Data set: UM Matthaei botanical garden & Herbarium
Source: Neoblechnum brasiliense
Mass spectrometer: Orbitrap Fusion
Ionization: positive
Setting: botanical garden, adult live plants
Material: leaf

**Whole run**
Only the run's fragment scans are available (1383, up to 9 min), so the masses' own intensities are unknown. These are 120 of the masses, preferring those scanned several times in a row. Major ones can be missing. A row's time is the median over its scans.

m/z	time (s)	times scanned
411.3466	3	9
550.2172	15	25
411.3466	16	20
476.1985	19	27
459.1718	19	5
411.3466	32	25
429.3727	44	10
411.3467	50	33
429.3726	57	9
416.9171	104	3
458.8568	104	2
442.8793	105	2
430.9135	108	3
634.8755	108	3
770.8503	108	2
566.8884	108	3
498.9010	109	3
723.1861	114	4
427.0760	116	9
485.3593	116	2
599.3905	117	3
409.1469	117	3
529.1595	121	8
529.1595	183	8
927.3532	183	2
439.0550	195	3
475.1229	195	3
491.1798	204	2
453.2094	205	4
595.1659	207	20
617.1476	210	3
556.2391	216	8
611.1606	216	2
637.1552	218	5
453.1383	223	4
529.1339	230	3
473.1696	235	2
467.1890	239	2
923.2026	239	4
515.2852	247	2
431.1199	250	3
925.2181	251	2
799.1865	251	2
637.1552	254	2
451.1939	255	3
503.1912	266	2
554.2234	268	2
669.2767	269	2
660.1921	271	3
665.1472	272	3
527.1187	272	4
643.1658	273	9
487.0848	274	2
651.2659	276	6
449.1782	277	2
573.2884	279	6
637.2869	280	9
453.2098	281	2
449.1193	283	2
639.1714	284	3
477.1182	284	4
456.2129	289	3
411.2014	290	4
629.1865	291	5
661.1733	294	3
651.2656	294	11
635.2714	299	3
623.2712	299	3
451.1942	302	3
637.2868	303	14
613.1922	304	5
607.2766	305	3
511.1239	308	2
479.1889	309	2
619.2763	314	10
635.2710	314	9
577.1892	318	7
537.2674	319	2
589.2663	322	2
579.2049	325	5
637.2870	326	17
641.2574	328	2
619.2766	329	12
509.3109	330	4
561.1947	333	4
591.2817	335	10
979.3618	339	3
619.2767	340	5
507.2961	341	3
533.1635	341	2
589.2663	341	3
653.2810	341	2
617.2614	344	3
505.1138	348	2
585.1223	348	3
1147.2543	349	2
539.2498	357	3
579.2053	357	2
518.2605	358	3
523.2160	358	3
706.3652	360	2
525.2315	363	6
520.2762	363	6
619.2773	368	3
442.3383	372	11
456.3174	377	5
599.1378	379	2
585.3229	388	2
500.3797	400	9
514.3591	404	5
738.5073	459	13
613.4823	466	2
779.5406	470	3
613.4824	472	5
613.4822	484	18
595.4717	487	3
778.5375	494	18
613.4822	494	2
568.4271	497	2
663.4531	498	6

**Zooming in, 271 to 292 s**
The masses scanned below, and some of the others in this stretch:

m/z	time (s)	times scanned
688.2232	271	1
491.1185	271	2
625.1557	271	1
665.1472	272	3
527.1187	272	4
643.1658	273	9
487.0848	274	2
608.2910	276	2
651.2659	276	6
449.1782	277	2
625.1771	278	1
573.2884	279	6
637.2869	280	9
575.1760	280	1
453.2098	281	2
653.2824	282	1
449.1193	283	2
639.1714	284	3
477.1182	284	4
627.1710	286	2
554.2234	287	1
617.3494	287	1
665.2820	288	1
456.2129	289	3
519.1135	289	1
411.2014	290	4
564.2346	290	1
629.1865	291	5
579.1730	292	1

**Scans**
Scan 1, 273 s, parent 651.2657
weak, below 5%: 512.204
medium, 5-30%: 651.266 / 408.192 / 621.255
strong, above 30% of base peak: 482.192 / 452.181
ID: Best ion formula, uncertain: C33H39N4O10+. This scan alone may not settle the call. (p = 0.72)

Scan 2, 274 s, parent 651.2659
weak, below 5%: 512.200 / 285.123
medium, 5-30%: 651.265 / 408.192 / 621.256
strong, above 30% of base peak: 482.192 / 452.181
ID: Best ion formula, uncertain: C33H39N4O10+. This scan alone may not settle the call. (p = 0.72)

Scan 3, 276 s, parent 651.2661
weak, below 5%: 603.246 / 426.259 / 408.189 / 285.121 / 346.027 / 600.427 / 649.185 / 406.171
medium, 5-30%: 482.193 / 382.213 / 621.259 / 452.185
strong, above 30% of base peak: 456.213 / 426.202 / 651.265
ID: Best ion formula, uncertain: C33H39N4O10+. This scan alone may not settle the call. (p = 0.72)

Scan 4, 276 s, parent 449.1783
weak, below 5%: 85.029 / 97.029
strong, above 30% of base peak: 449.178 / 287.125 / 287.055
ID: Ion C21H30NaO9+, likely [M+Na]+ of C21H30O9; structure open. (p = 0.99)

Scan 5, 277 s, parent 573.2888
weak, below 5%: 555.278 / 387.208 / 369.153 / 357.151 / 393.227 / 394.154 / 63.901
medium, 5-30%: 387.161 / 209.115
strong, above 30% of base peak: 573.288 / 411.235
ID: Ion C26H46NaO12+, likely [M+Na]+ of C26H46O12; structure open. (p = 0.98)

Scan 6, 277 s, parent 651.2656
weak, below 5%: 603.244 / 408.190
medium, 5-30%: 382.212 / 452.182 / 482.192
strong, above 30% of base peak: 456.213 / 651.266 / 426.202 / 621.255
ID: Mass differences fit CH2O to 621.255. Best ion formula, uncertain: C33H39N4O10+. This scan alone may not settle the call. (p = 0.72)

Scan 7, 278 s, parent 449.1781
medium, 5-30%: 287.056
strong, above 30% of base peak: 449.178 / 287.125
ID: Ion C21H30NaO9+, likely [M+Na]+ of C21H30O9; structure open. (p = 0.99)

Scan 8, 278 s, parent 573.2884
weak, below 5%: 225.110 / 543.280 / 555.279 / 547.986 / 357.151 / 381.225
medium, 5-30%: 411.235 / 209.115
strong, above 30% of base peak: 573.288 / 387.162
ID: Ion C26H46NaO12+, likely [M+Na]+ of C26H46O12; structure open. (p = 0.98)

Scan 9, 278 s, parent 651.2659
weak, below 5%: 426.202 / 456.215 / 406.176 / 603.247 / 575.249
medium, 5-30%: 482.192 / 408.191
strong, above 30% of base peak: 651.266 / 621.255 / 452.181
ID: Mass differences fit CH2O to 621.255. Best ion formula, uncertain: C33H39N4O10+. This scan alone may not settle the call. (p = 0.72)

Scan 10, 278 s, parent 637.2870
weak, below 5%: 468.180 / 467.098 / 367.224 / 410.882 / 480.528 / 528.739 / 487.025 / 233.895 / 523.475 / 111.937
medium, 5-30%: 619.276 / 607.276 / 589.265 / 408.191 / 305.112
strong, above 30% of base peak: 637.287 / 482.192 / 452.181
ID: Mass differences fit H2O to 619.276, CH2O to 607.276. Ranked ion formulas (unconfirmed): C33H41N4O9+, score 0.25. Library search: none.

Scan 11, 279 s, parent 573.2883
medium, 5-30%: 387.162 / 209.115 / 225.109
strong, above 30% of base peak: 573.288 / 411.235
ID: Ion C26H46NaO12+, likely [M+Na]+ of C26H46O12; structure open. (p = 0.98)

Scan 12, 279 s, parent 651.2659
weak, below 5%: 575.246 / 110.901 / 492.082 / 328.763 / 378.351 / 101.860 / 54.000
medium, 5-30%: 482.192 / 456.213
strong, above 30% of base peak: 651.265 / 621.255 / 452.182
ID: Mass differences fit CH2O to 621.255. Best ion formula, uncertain: C33H39N4O10+. This scan alone may not settle the call. (p = 0.72)

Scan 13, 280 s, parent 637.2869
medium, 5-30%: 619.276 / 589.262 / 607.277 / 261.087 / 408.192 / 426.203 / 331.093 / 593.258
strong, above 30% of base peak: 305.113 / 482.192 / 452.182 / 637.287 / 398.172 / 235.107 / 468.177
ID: Mass differences fit H2O to 619.276, CH2O to 607.277. Ranked ion formulas (unconfirmed): C33H41N4O9+, score 0.17. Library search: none.

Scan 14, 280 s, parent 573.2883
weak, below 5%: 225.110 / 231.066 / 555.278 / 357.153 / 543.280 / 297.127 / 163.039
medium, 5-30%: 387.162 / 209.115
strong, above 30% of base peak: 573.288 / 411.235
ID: Ion C26H46NaO12+, likely [M+Na]+ of C26H46O12; structure open. (p = 0.98)

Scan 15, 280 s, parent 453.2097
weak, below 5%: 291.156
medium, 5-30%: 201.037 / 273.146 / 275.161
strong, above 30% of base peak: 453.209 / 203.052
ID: Ion C21H34NaO9+, likely [M+Na]+ of C21H34O9; structure open. (p = 0.97)

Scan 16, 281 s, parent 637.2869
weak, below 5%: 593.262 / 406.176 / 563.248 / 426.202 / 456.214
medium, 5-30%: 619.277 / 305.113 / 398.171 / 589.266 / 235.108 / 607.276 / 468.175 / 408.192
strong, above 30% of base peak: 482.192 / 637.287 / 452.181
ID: Mass differences fit H2O to 619.277, CH2O to 607.276. Ranked ion formulas (unconfirmed): C33H41N4O9+, score 0.19. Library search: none.

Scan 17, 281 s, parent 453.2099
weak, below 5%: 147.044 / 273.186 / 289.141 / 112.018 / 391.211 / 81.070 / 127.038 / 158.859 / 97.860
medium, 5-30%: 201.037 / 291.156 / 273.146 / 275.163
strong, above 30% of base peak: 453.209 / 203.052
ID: Ion C21H34NaO9+, likely [M+Na]+ of C21H34O9; structure open. (p = 0.95)

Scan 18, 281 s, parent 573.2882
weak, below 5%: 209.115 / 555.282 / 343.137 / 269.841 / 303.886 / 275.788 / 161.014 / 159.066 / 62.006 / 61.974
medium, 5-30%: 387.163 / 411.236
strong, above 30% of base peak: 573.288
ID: Ion C26H46NaO12+, likely [M+Na]+ of C26H46O12; structure open. (p = 0.95)

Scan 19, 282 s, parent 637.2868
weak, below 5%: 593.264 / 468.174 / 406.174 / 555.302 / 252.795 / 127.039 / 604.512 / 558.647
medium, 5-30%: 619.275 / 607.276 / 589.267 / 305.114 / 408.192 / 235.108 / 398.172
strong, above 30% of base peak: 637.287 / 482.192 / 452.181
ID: Mass differences fit H2O to 619.275, CH2O to 607.276. Ranked ion formulas (unconfirmed): C33H41N4O9+, score 0.23. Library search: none.

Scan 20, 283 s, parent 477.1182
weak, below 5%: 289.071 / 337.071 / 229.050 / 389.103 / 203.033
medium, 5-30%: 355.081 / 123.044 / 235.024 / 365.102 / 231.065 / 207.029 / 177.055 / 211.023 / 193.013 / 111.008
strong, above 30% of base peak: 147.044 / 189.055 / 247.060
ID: Ion C26H21O9+, likely [M+H]+ of C26H20O9; structure open. (p = 0.99)

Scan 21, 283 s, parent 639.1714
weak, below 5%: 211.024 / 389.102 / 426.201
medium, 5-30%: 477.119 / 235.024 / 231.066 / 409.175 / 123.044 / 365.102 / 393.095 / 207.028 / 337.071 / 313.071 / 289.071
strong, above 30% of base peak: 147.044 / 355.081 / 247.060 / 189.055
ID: Mass differences fit C6H10O5 to 477.119. Ion C32H31O14+, likely [M+H]+ of C32H30O14; structure open. (p = 0.87)

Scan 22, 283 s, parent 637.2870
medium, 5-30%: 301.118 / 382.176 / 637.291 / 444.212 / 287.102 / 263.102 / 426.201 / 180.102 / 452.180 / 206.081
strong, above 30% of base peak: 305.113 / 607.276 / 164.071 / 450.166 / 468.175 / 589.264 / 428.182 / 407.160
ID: Mass differences fit CH2O to 607.276. Formula: undetermined. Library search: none.

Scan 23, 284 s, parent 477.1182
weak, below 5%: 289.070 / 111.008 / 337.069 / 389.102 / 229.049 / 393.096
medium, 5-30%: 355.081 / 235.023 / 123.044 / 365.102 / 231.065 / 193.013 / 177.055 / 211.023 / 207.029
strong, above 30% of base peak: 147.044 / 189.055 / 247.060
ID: Ion C26H21O9+, likely [M+H]+ of C26H20O9; structure open. (p = 0.99)

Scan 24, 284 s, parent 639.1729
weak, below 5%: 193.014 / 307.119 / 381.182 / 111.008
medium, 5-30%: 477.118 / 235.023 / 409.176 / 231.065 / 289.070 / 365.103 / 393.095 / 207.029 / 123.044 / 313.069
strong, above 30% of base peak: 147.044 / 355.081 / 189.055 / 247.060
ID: Mass differences fit C6H10O5 to 477.118. Ion C32H31O14+, likely [M+H]+ of C32H30O14; structure open. (p = 0.87)

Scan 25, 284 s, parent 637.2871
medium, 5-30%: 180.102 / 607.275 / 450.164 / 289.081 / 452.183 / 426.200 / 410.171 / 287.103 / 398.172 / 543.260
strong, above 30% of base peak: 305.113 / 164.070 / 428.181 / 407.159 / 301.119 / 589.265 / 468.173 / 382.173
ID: Mass differences fit CH2O to 607.275. Formula: undetermined. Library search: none.

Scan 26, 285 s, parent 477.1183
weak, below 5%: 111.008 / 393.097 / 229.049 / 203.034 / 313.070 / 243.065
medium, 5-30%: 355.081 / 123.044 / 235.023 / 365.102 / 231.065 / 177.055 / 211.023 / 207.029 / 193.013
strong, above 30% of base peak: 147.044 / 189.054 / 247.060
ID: Ion C26H21O9+, likely [M+H]+ of C26H20O9; structure open. (p = 0.99)

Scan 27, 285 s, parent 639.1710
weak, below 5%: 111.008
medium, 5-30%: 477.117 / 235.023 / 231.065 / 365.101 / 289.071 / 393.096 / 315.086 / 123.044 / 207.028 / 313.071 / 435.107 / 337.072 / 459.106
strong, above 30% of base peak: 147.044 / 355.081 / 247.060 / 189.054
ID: Mass differences fit C6H10O5 to 477.117. Ion C32H31O14+, likely [M+H]+ of C32H30O14; structure open. (p = 0.87)

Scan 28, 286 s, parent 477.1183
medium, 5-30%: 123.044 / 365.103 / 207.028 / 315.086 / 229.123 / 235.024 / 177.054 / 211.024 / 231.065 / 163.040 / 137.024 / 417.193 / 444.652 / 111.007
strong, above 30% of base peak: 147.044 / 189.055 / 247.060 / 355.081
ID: Ion C26H21O9+, likely [M+H]+ of C26H20O9; structure open. (p = 0.98)

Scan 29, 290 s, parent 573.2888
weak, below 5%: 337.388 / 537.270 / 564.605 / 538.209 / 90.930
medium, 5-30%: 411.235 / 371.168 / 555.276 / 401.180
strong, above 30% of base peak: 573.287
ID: Mass differences fit H2O to 555.276, C6H10O5 to 411.235. Ion C26H46NaO12+, likely [M+Na]+ of C26H46O12; structure open. This scan alone may not settle the call. (p = 0.73)

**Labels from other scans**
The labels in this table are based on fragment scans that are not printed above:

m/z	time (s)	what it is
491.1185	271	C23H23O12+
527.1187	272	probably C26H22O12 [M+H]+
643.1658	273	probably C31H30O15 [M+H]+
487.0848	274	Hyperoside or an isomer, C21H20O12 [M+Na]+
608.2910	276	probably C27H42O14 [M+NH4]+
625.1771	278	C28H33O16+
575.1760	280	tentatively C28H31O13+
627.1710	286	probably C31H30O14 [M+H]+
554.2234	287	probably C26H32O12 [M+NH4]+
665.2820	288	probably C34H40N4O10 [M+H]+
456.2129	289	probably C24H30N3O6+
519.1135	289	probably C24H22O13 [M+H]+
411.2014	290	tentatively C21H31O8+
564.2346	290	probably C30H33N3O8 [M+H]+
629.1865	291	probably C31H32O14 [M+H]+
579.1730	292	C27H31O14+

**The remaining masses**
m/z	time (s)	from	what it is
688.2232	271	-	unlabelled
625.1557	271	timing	probably [M+H-H2O]+ of the molecule that gives 643.1658 (C31H30O15)
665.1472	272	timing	probably [M+Na]+ of the molecule that gives 643.1658 (C31H30O15)
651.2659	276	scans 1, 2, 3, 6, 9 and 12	tentatively C33H39N4O10+
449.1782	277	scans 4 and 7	probably C21H30O9 [M+Na]+
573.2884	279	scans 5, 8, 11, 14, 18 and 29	probably C26H46O12 [M+Na]+
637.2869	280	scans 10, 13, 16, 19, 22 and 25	unlabelled
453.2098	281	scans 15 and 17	probably C21H34O9 [M+Na]+
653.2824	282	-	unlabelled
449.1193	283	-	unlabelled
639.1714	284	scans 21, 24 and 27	probably C32H30O14 [M+H]+
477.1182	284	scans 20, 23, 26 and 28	probably C26H20O9 [M+H]+
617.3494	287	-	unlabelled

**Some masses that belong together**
- At 273 s, 3 masses probably come from one molecule, C31H30O15: 643.1658 [M+H]+, 665.1472 [M+Na]+ and 625.1557 [M+H-H2O]+.